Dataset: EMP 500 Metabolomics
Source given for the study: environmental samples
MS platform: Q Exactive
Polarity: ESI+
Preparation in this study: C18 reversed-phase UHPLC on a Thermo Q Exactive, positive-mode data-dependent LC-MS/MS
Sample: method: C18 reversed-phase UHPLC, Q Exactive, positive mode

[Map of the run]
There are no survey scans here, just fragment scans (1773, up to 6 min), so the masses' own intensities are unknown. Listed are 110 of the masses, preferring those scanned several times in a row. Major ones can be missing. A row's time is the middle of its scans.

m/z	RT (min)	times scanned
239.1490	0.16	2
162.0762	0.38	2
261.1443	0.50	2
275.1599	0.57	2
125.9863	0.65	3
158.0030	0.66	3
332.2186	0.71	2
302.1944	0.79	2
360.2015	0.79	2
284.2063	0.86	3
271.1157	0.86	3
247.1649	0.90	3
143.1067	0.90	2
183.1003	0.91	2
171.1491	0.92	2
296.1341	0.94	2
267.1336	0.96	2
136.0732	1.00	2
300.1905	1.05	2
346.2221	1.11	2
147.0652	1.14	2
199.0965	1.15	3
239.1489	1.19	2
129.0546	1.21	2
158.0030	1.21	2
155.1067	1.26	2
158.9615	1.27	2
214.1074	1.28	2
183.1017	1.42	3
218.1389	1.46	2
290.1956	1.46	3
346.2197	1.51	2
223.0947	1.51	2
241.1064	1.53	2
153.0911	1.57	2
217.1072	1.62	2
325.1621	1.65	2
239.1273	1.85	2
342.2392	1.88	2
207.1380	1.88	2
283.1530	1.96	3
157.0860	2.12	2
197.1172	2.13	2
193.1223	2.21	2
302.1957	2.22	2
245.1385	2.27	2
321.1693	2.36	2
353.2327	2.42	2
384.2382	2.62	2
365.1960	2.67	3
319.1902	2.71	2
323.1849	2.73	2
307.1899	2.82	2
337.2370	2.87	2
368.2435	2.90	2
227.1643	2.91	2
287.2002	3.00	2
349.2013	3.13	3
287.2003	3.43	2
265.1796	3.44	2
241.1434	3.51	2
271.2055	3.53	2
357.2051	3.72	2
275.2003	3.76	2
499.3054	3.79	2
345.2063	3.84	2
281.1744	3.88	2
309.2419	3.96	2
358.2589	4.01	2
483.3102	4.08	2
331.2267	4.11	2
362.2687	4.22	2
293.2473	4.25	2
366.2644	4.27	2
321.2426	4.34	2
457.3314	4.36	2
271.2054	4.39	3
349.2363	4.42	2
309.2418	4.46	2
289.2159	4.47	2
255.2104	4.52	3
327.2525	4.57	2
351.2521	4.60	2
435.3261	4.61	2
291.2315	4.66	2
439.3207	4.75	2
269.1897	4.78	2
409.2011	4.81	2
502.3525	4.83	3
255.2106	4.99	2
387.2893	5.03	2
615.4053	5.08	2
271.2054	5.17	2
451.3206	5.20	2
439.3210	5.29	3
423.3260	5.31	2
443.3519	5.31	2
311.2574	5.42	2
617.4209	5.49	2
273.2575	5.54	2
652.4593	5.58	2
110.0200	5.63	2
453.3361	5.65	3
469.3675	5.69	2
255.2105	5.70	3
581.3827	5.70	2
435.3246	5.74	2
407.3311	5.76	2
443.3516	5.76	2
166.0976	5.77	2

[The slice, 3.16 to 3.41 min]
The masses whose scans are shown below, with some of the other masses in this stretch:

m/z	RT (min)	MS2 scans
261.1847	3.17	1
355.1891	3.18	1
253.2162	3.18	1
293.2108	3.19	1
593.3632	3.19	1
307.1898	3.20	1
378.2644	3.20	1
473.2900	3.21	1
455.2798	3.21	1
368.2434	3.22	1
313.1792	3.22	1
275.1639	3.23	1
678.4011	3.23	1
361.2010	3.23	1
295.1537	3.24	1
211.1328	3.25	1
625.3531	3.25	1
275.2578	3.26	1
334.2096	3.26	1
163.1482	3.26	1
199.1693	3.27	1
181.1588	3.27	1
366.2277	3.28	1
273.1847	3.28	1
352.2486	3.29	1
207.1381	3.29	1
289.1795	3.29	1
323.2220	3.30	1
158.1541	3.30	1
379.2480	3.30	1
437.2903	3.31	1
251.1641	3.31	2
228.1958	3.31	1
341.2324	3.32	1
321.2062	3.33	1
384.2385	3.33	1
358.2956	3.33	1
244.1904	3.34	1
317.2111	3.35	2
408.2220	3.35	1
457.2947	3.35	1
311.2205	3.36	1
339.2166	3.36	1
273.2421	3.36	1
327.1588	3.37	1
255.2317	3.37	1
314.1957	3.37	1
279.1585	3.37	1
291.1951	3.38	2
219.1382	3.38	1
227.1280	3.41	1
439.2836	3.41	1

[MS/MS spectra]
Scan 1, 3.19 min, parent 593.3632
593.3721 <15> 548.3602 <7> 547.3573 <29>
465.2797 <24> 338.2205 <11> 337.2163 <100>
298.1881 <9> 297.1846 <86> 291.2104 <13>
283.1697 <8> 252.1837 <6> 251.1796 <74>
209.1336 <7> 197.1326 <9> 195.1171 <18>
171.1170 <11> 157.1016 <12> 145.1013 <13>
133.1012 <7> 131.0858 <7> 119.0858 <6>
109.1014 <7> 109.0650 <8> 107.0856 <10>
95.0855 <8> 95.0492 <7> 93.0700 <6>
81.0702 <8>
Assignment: Possibly a dimer of the ion at 297.1846. Neutral losses: CH2O2 to 547.3573. Tentative formulas, best first: C40H49O4+, score 0.73. The first would be C40H48O4 as [M+H]+. Assuming C40H49O4+: fragment formulas: 547.3573 C39H47O2+, 465.2797 C33H37O2+, 337.2163 C23H29O2+, 297.1846 C20H25O2+, 291.2104 C22H27+, 283.1697 C19H23O2+, 251.1796 C19H23+, 209.1336 C16H17+, 197.1326 C15H17+, 195.1171 C15H15+, 171.1170 C13H15+, 157.1016 C12H13+, 119.0858 C9H11+, 109.1014 C8H13+, 109.0650 C7H9O+, 107.0856 C8H11+, 95.0855 C7H11+, 95.0492 C6H7O+, 93.0700 C7H9+, 81.0702 C6H9+. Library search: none.

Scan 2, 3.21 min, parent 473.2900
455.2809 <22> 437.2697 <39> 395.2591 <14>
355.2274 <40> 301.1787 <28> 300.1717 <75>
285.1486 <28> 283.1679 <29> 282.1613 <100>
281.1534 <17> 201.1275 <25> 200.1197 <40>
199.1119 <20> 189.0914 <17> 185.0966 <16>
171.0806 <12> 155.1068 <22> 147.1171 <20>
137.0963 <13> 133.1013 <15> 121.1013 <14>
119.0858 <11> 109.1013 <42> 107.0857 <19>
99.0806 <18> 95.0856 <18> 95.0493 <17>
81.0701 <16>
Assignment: The ion is C28H41O6+.
Peak assignments: 81.0701: C6H9+; 95.0493: C6H7O+; 95.0856: C7H11+; 99.0806: C6H11O+; 107.0857: C8H11+; 109.1013: C8H13+; 119.0858: C9H11+; 137.0963: C9H13O+; 155.1068: C9H15O2+; 171.0806: C12H11O+; 185.0966: C13H13O+; 189.0914: C12H13O2+; 199.1119: C14H15O+; 200.1197: C14H16O+•; 201.1275: C14H17O+; 281.1534: C19H21O2+; 282.1613: C19H22O2+•; 285.1486: C18H21O3+; 300.1717: C19H24O3+•; 301.1787: C19H25O3+; 355.2274: C23H31O3+; 395.2591: C26H35O3+ (loss of C2H6O3); 437.2697: C28H37O4+ (loss of 2 H2O); 455.2809: C28H39O5+ (loss of H2O)

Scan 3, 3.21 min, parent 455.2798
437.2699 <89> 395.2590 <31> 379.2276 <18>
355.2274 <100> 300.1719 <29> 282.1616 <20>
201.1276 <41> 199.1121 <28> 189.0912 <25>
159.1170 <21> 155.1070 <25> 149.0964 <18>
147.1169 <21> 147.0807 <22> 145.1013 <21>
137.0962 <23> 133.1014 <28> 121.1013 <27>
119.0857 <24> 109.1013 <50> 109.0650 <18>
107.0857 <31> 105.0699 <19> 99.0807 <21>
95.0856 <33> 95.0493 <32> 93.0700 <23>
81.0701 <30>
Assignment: Ion formula probably C28H39O5+.
Peak assignments: 81.0701: C6H9+; 93.0700: C7H9+; 95.0493: C6H7O+; 95.0856: C7H11+; 99.0807: C6H11O+; 105.0699: C8H9+; 107.0857: C8H11+; 109.0650: C7H9O+; 109.1013: C8H13+; 119.0857: C9H11+; 137.0962: C9H13O+; 147.0807: C10H11O+; 155.1070: C9H15O2+; 189.0912: C12H13O2+; 199.1121: C14H15O+; 201.1276: C14H17O+; 282.1616: C19H22O2+•; 300.1719: C19H24O3+•; 355.2274: C23H31O3+; 379.2276: C25H31O3+ (loss of C3H8O2); 395.2590: C26H35O3+ (loss of C2H4O2); 437.2699: C28H37O4+ (loss of H2O)

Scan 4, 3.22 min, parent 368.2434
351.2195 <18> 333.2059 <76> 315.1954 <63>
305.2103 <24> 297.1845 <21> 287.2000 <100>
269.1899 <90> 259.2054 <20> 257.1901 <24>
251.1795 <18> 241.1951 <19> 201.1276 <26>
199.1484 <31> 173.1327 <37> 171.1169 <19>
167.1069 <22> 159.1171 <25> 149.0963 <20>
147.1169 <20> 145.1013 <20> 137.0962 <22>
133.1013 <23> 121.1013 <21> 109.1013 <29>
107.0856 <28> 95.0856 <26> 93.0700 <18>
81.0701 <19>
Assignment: C20H34NO5+; most likely C20H30O5 as [M+NH4]+. No structure assigned.
Peak assignments: 81.0701: C6H9+; 93.0700: C7H9+; 95.0856: C7H11+; 107.0856: C8H11+; 109.1013: C8H13+; 137.0962: C9H13O+; 167.1069: C10H15O2+; 171.1169: C13H15+; 199.1484: C15H19+; 201.1276: C14H17O+; 241.1951: C18H25+; 251.1795: C19H23+; 257.1901: C18H25O+; 259.2054: C18H27O+; 269.1899: C19H25O+; 287.2000: C19H27O2+; 297.1845: C20H25O2+; 305.2103: C19H29O3+ (loss of CH5NO2); 315.1954: C20H27O3+ (loss of 2 H2O + NH3); 333.2059: C20H29O4+ (loss of H2O + NH3)

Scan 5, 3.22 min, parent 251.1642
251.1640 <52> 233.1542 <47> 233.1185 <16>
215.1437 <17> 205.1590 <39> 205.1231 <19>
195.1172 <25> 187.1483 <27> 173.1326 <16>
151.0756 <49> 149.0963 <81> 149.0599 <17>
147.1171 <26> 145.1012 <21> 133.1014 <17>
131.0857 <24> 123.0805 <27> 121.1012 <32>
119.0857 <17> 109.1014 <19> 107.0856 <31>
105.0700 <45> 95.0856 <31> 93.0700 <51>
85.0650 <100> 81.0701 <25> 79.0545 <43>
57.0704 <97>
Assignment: C15H23O3+; most likely C15H22O3 as [M+H]+. No structure assigned.
Peak assignments: 57.0704: C4H9+; 79.0545: C6H7+; 81.0701: C6H9+; 85.0650: C5H9O+; 93.0700: C7H9+; 95.0856: C7H11+; 105.0700: C8H9+; 107.0856: C8H11+; 109.1014: C8H13+; 119.0857: C9H11+; 123.0805: C8H11O+; 149.0599: C9H9O2+; 151.0756: C9H11O2+; 187.1483: C14H19+ (loss of CH2O2 + H2O); 205.1231: C13H17O2+ (loss of C2H6O); 205.1590: C14H21O+ (loss of CH2O2); 215.1437: C15H19O+ (loss of 2 H2O); 233.1542: C15H21O2+ (loss of H2O); 251.1640: precursor

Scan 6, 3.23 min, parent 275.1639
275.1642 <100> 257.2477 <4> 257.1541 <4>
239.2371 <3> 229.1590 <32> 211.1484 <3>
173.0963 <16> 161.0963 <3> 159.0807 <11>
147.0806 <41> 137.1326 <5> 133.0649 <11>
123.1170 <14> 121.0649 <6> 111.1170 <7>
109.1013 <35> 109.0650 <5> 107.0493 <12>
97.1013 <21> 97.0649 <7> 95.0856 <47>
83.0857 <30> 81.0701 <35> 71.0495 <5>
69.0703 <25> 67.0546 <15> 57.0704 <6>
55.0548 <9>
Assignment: The ion is C17H23O3+.
Peak assignments: 55.0548: C4H7+; 57.0704: C4H9+; 67.0546: C5H7+; 69.0703: C5H9+; 71.0495: C4H7O+; 81.0701: C6H9+; 83.0857: C6H11+; 95.0856: C7H11+; 97.0649: C6H9O+; 97.1013: C7H13+; 107.0493: C7H7O+; 109.0650: C7H9O+; 109.1013: C8H13+; 111.1170: C8H15+; 121.0649: C8H9O+; 133.0649: C9H9O+; 137.1326: C10H17+; 147.0806: C10H11O+; 159.0807: C11H11O+; 161.0963: C11H13O+; 173.0963: C12H13O+; 211.1484: C16H19+ (loss of CH2O2 + H2O); 229.1590: C16H21O+ (loss of CH2O2); 257.1541: C17H21O2+ (loss of H2O); 275.1642: precursor

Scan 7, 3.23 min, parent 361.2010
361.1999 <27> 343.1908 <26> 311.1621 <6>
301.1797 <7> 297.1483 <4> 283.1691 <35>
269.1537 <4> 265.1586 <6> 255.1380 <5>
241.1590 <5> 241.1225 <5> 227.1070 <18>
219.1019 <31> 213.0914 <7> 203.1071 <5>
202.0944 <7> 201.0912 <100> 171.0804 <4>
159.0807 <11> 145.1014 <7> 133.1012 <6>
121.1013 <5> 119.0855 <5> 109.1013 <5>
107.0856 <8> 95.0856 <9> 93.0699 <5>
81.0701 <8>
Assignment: The ion is C21H29O5+. Likely class: Prenol lipids.
Peak assignments: 81.0701: C6H9+; 93.0699: C7H9+; 95.0856: C7H11+; 107.0856: C8H11+; 109.1013: C8H13+; 119.0855: C9H11+; 159.0807: C11H11O+; 171.0804: C12H11O+; 201.0912: C13H13O2+; 203.1071: C13H15O2+; 213.0914: C14H13O2+; 219.1019: C13H15O3+; 227.1070: C15H15O2+; 241.1225: C16H17O2+; 241.1590: C17H21O+; 255.1380: C17H19O2+; 265.1586: C19H21O+; 269.1537: C18H21O2+ (loss of C3H8O3); 283.1691: C19H23O2+ (loss of C2H6O3); 297.1483: C19H21O3+; 301.1797: C19H25O3+ (loss of C2H4O2); 343.1908: C21H27O4+ (loss of H2O); 361.1999: precursor

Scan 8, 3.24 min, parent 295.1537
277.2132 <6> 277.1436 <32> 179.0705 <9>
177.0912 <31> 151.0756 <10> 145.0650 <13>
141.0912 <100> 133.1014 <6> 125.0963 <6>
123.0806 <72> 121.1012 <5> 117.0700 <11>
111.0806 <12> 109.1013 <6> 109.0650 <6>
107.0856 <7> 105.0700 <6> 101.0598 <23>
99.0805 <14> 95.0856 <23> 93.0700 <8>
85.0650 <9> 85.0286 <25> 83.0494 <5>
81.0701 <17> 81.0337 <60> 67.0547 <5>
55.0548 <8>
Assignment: The ion is C16H23O5+.
Peak assignments: 55.0548: C4H7+; 67.0547: C5H7+; 81.0337: C5H5O+; 81.0701: C6H9+; 83.0494: C5H7O+; 85.0286: C4H5O2+; 85.0650: C5H9O+; 93.0700: C7H9+; 95.0856: C7H11+; 99.0805: C6H11O+; 101.0598: C5H9O2+; 105.0700: C8H9+; 107.0856: C8H11+; 109.0650: C7H9O+; 109.1013: C8H13+; 111.0806: C7H11O+; 117.0700: C9H9+; 123.0806: C8H11O+; 125.0963: C8H13O+; 141.0912: C8H13O2+; 145.0650: C10H9O+; 151.0756: C9H11O2+; 177.0912: C11H13O2+; 179.0705: C10H11O3+; 277.1436: C16H21O4+ (loss of H2O)

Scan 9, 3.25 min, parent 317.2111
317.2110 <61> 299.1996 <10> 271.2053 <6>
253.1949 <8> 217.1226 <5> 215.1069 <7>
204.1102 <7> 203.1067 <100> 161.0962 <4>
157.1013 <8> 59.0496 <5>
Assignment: The ion is C20H29O3+.
Peak assignments: 59.0496: C3H7O+; 157.1013: C12H13+; 161.0962: C11H13O+; 203.1067: C13H15O2+; 215.1069: C14H15O2+; 217.1226: C14H17O2+; 253.1949: C19H25+ (loss of CH2O2 + H2O); 271.2053: C19H27O+ (loss of CH2O2); 299.1996: C20H27O2+ (loss of H2O); 317.2110: precursor

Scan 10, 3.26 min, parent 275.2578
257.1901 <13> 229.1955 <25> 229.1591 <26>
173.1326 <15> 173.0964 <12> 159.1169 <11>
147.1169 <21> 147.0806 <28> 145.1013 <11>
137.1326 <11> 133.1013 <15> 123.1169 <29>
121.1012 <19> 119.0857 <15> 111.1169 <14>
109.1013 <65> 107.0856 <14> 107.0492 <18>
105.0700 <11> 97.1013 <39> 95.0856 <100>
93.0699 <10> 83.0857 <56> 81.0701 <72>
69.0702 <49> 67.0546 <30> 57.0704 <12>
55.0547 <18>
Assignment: C16H35O3+; most likely C16H34O3 as [M+H]+. No structure assigned.
Peak assignments: 55.0547: C4H7+; 57.0704: C4H9+; 67.0546: C5H7+; 69.0702: C5H9+; 81.0701: C6H9+; 83.0857: C6H11+; 93.0699: C7H9+; 95.0856: C7H11+; 97.1013: C7H13+; 107.0856: C8H11+; 109.1013: C8H13+; 111.1169: C8H15+; 137.1326: C10H17+

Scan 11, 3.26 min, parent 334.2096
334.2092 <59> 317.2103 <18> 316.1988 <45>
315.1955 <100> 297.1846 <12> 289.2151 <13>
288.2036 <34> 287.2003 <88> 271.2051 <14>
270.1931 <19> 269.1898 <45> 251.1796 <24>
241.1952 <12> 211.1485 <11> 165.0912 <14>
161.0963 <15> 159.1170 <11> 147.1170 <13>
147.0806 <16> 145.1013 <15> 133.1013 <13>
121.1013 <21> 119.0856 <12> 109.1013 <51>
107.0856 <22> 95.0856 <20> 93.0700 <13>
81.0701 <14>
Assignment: C20H29O4+; most likely C20H28O4 as [M+H]+. No structure assigned. What was isolated is the M+1 isotope of that ion.

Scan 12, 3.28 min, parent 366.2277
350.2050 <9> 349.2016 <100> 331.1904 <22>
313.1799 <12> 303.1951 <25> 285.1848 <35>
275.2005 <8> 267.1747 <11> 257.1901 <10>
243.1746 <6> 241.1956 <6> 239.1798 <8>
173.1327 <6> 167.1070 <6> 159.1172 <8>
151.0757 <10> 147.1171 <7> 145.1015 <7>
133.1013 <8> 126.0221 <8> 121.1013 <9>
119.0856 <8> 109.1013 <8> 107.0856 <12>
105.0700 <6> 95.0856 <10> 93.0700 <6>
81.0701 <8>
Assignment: C20H32NO5+; most likely C20H28O5 as [M+NH4]+. No structure assigned.
Peak assignments: 81.0701: C6H9+; 93.0700: C7H9+; 95.0856: C7H11+; 105.0700: C8H9+; 107.0856: C8H11+; 109.1013: C8H13+; 119.0856: C9H11+; 151.0757: C9H11O2+; 167.1070: C10H15O2+; 239.1798: C18H23+; 241.1956: C18H25+; 243.1746: C17H23O+; 257.1901: C18H25O+; 267.1747: C19H23O+; 275.2005: C18H27O2+ (loss of C2H5NO3); 285.1848: C19H25O2+; 303.1951: C19H27O3+ (loss of CH5NO2); 313.1799: C20H25O3+ (loss of 2 H2O + NH3); 331.1904: C20H27O4+ (loss of H2O + NH3); 349.2016: C20H29O5+ (loss of NH3)

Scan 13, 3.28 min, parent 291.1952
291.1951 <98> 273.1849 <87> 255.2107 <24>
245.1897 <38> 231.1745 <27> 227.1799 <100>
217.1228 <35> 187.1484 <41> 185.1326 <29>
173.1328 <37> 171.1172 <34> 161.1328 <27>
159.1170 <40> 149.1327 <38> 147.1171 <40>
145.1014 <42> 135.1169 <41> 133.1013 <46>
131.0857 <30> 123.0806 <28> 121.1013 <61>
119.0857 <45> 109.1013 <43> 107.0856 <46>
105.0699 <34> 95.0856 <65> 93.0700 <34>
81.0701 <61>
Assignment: The ion is C18H27O3+.
Peak assignments: 81.0701: C6H9+; 93.0700: C7H9+; 95.0856: C7H11+; 105.0699: C8H9+; 107.0856: C8H11+; 109.1013: C8H13+; 119.0857: C9H11+; 123.0806: C8H11O+; 149.1327: C11H17+; 161.1328: C12H17+; 171.1172: C13H15+; 185.1326: C14H17+; 187.1484: C14H19+; 217.1228: C14H17O2+ (loss of C4H10O); 227.1799: C17H23+ (loss of CH2O2 + H2O); 231.1745: C16H23O+ (loss of C2H4O2); 245.1897: C17H25O+ (loss of CH2O2); 273.1849: C18H25O2+ (loss of H2O); 291.1951: precursor

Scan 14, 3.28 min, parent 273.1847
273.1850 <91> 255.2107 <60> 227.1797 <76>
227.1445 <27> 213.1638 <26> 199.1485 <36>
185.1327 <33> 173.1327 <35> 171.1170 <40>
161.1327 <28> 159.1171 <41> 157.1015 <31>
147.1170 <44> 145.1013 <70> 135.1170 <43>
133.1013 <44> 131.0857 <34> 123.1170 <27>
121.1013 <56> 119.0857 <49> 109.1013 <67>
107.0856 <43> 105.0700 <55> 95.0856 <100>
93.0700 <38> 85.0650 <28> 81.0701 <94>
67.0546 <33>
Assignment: The ion is C18H25O2+.
Peak assignments: 67.0546: C5H7+; 81.0701: C6H9+; 85.0650: C5H9O+; 93.0700: C7H9+; 95.0856: C7H11+; 105.0700: C8H9+; 107.0856: C8H11+; 109.1013: C8H13+; 119.0857: C9H11+; 157.1015: C12H13+; 161.1327: C12H17+; 171.1170: C13H15+; 185.1327: C14H17+ (loss of C4H8O2); 199.1485: C15H19+ (loss of C3H6O2); 213.1638: C16H21+ (loss of C2H4O2); 227.1797: C17H23+ (loss of CH2O2); 273.1850: precursor

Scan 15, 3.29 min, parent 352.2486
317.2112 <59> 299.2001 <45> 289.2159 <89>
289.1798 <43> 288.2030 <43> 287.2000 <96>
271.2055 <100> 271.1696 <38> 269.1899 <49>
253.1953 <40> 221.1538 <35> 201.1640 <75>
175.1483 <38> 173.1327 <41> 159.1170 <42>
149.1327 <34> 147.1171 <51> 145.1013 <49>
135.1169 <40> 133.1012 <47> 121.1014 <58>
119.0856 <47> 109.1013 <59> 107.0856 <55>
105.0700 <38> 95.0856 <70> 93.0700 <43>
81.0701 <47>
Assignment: C20H34NO4+; most likely C20H30O4 as [M+NH4]+. No structure assigned.
Ranked candidates for C20H30O4 [M+NH4]+: Agathic acid, C=C1CCC2C(C)(C(=O)O)CCCC2(C)C1CCC(C)=CC(=O)O (0.10); C=C1CCC2C(C)(C(=O)O)CCCC2(C)C1CCC1(C)OC1C=O (0.04); CC(C)C1(O)C=C2C(=O)CC3C(C)(C(=O)O)CCCC3(C)C2CC1 (0.04); something else (0.82)
Peak assignments: 81.0701: C6H9+; 93.0700: C7H9+; 95.0856: C7H11+; 105.0700: C8H9+; 107.0856: C8H11+; 109.1013: C8H13+; 119.0856: C9H11+; 149.1327: C11H17+; 175.1483: C13H19+; 201.1640: C15H21+; 221.1538: C14H21O2+; 253.1953: C19H25+; 269.1899: C19H25O+; 271.1696: C18H23O2+; 271.2055: C19H27O+; 287.2000: C19H27O2+; 289.1798: C18H25O3+; 289.2159: C19H29O2+ (loss of CH5NO2); 299.2001: C20H27O2+ (loss of 2 H2O + NH3); 317.2112: C20H29O3+ (loss of H2O + NH3)

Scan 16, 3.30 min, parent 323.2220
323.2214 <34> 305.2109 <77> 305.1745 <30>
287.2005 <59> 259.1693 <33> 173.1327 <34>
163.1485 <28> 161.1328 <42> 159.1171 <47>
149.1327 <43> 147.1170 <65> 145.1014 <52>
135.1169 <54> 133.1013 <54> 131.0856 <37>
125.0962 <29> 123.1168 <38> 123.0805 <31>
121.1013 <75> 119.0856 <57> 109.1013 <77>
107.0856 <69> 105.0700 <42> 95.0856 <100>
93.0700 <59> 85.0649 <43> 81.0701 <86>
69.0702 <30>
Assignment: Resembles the [M+H-2H2O]+ spectrum of FA 18:2;O3 (m/z 293.2111); the precursor differs by +CH2O. That gives C19H31O4+. The scaffold is a hypothesis.
Peak assignments: 69.0702: C5H9+; 81.0701: C6H9+; 85.0649: C5H9O+; 93.0700: C7H9+; 95.0856: C7H11+; 105.0700: C8H9+; 107.0856: C8H11+; 109.1013: C8H13+; 119.0856: C9H11+; 123.0805: C8H11O+; 125.0962: C8H13O+; 149.1327: C11H17+; 161.1328: C12H17+; 287.2005: C19H27O2+ (loss of 2 H2O); 305.2109: C19H29O3+ (loss of H2O); 323.2214: precursor

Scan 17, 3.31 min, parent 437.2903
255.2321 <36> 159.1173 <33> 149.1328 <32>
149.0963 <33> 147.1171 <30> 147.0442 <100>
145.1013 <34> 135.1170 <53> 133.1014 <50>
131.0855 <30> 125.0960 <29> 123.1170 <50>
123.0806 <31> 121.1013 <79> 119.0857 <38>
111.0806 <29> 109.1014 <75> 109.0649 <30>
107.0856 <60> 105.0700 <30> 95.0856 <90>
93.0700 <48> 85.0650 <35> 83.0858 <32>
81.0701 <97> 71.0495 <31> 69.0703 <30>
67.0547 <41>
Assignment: C25H41O6+; most likely C25H40O6 as [M+H]+. No structure assigned.
Peak assignments: 67.0547: C5H7+; 69.0703: C5H9+; 71.0495: C4H7O+; 81.0701: C6H9+; 83.0858: C6H11+; 85.0650: C5H9O+; 93.0700: C7H9+; 95.0856: C7H11+; 105.0700: C8H9+; 107.0856: C8H11+; 109.0649: C7H9O+; 109.1014: C8H13+; 111.0806: C7H11O+; 119.0857: C9H11+; 123.0806: C8H11O+; 125.0960: C8H13O+; 147.0442: C9H7O2+; 149.1328: C11H17+; 255.2321: C16H31O2+

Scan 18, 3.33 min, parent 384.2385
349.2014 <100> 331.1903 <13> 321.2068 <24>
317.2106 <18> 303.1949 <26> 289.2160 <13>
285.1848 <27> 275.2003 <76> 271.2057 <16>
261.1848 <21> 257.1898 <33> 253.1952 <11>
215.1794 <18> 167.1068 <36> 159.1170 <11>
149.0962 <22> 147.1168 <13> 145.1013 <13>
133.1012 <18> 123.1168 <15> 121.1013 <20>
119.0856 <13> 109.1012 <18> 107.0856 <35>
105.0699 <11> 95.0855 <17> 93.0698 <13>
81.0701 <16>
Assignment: C20H34NO6+; most likely C20H30O6 as [M+NH4]+. No structure assigned. This scan alone may not settle the call.
Peak assignments: 81.0701: C6H9+; 93.0698: C7H9+; 95.0855: C7H11+; 105.0699: C8H9+; 107.0856: C8H11+; 109.1012: C8H13+; 119.0856: C9H11+; 167.1068: C10H15O2+; 215.1794: C16H23+; 253.1952: C19H25+; 257.1898: C18H25O+; 261.1848: C17H25O2+; 271.2057: C19H27O+; 275.2003: C18H27O2+; 285.1848: C19H25O2+; 289.2160: C19H29O2+ (loss of CH5NO4); 303.1949: C19H27O3+; 321.2068: C19H29O4+ (loss of CH5NO2); 331.1903: C20H27O4+ (loss of 2 H2O + NH3); 349.2014: C20H29O5+ (loss of H2O + NH3)

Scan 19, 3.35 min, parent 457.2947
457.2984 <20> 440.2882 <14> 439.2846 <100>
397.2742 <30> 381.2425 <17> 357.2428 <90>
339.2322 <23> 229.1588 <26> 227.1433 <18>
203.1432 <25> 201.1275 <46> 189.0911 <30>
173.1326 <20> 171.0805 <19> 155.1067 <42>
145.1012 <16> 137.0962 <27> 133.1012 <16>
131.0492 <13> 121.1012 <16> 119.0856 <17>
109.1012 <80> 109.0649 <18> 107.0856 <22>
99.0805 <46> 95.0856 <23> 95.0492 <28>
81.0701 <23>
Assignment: The ion is C28H41O5+.
Peak assignments: 81.0701: C6H9+; 95.0492: C6H7O+; 95.0856: C7H11+; 99.0805: C6H11O+; 107.0856: C8H11+; 109.0649: C7H9O+; 109.1012: C8H13+; 119.0856: C9H11+; 131.0492: C9H7O+; 137.0962: C9H13O+; 155.1067: C9H15O2+; 171.0805: C12H11O+; 189.0911: C12H13O2+; 201.1275: C14H17O+; 203.1432: C14H19O+; 227.1433: C16H19O+; 229.1588: C16H21O+; 339.2322: C23H31O2+; 357.2428: C23H33O3+; 381.2425: C25H33O3+ (loss of C3H8O2); 397.2742: C26H37O3+ (loss of C2H4O2); 439.2846: C28H39O4+ (loss of H2O); 457.2984: precursor

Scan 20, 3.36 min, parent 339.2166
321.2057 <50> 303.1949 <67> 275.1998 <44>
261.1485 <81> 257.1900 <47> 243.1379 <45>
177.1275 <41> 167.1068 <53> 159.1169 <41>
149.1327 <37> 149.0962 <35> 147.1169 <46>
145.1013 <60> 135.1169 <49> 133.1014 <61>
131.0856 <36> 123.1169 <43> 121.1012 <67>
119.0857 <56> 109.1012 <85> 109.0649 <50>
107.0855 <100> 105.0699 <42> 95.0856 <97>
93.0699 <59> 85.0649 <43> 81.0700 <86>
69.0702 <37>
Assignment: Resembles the [M+H-2H2O]+ spectrum of FA 18:2;O3 (m/z 293.2111); the precursor differs by +CH2O2. That gives C19H31O5+. The scaffold is a hypothesis.
Peak assignments: 69.0702: C5H9+; 81.0700: C6H9+; 93.0699: C7H9+; 95.0856: C7H11+; 105.0699: C8H9+; 107.0855: C8H11+; 109.0649: C7H9O+; 109.1012: C8H13+; 119.0857: C9H11+; 149.1327: C11H17+; 167.1068: C10H15O2+; 257.1900: C18H25O+; 275.1998: C18H27O2+ (loss of CH2O2 + H2O); 303.1949: C19H27O3+ (loss of 2 H2O); 321.2057: C19H29O4+ (loss of H2O)

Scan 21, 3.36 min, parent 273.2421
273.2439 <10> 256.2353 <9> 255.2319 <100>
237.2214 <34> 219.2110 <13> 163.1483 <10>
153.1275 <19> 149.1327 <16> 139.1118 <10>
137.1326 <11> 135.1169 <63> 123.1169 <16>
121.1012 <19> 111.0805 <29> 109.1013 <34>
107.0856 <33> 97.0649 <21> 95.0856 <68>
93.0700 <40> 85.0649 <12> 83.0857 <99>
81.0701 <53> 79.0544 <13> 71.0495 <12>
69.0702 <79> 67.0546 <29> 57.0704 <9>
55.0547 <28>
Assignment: The ion is C16H33O3+.
Peak assignments: 55.0547: C4H7+; 57.0704: C4H9+; 67.0546: C5H7+; 69.0702: C5H9+; 71.0495: C4H7O+; 79.0544: C6H7+; 81.0701: C6H9+; 83.0857: C6H11+; 85.0649: C5H9O+; 93.0700: C7H9+; 95.0856: C7H11+; 97.0649: C6H9O+; 107.0856: C8H11+; 109.1013: C8H13+; 111.0805: C7H11O+; 137.1326: C10H17+; 139.1118: C9H15O+; 149.1327: C11H17+; 219.2110: C16H27+ (loss of 3 H2O); 237.2214: C16H29O+ (loss of 2 H2O); 255.2319: C16H31O2+ (loss of H2O); 273.2439: precursor

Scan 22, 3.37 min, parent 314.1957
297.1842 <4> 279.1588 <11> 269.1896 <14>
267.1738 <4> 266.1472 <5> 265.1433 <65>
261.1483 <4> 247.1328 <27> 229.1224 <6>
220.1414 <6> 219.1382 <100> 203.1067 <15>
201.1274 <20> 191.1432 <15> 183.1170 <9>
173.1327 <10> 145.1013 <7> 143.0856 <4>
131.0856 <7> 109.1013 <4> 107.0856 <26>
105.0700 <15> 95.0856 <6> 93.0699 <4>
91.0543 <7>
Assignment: C16H28NO5+; most likely C16H24O5 as [M+NH4]+. No structure assigned.
Peak assignments: 91.0543: C7H7+; 93.0699: C7H9+; 95.0856: C7H11+; 105.0700: C8H9+; 107.0856: C8H11+; 109.1013: C8H13+; 143.0856: C11H11+; 183.1170: C14H15+; 191.1432: C13H19O+; 201.1274: C14H17O+; 203.1067: C13H15O2+; 219.1382: C14H19O2+; 229.1224: C15H17O2+; 247.1328: C15H19O3+; 261.1483: C16H21O3+ (loss of 2 H2O + NH3); 265.1433: C15H21O4+; 279.1588: C16H23O4+ (loss of H2O + NH3)

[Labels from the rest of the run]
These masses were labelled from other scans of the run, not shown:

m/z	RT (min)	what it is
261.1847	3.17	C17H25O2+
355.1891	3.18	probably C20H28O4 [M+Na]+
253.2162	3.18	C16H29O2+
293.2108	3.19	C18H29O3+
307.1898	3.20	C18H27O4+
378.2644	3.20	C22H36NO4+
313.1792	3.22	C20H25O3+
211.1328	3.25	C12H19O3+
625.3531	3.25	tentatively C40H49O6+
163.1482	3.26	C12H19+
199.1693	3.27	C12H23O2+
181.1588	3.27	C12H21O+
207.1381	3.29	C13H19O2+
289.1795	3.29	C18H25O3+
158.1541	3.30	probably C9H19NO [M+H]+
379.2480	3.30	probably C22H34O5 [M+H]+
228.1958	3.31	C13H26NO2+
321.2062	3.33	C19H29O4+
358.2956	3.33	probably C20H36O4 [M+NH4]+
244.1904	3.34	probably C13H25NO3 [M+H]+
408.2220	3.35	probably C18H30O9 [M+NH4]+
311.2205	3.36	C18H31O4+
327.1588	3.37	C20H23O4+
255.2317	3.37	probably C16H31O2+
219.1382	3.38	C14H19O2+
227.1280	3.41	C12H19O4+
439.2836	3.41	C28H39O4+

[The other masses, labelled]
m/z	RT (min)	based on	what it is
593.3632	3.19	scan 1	no label
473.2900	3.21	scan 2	C28H41O6+
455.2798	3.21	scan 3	tentatively C28H39O5+
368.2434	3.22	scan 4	probably C20H30O5 [M+NH4]+
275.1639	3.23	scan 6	C17H23O3+
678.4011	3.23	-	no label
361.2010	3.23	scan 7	C21H29O5+
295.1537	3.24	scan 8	C16H23O5+
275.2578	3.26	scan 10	probably C16H34O3 [M+H]+
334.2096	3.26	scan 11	perhaps an isotope peak of C20H29O4+
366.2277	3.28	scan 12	probably C20H28O5 [M+NH4]+
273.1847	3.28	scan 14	C18H25O2+
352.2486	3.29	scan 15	probably C20H30O4 [M+NH4]+
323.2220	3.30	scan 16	C19H31O4+
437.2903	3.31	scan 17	probably C25H40O6 [M+H]+
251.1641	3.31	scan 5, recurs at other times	probably C15H22O3 [M+H]+ (perhaps background, or a peak's tail)
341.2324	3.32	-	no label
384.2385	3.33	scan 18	probably C20H30O6 [M+NH4]+
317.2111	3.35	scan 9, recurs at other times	C20H29O3+ (perhaps background, or a peak's tail)
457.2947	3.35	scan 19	C28H41O5+
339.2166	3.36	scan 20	C19H31O5+
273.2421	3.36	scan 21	C16H33O3+
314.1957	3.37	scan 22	probably C16H24O5 [M+NH4]+
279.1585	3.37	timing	probably [M+H-H2O]+ of the molecule that gives 314.1957 (C16H24O5)
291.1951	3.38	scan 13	C18H27O3+

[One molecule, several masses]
- At 3.37 min, 2 masses probably come from one molecule, C16H24O5: 314.1957 [M+NH4]+ and 279.1585 [M+H-H2O]+.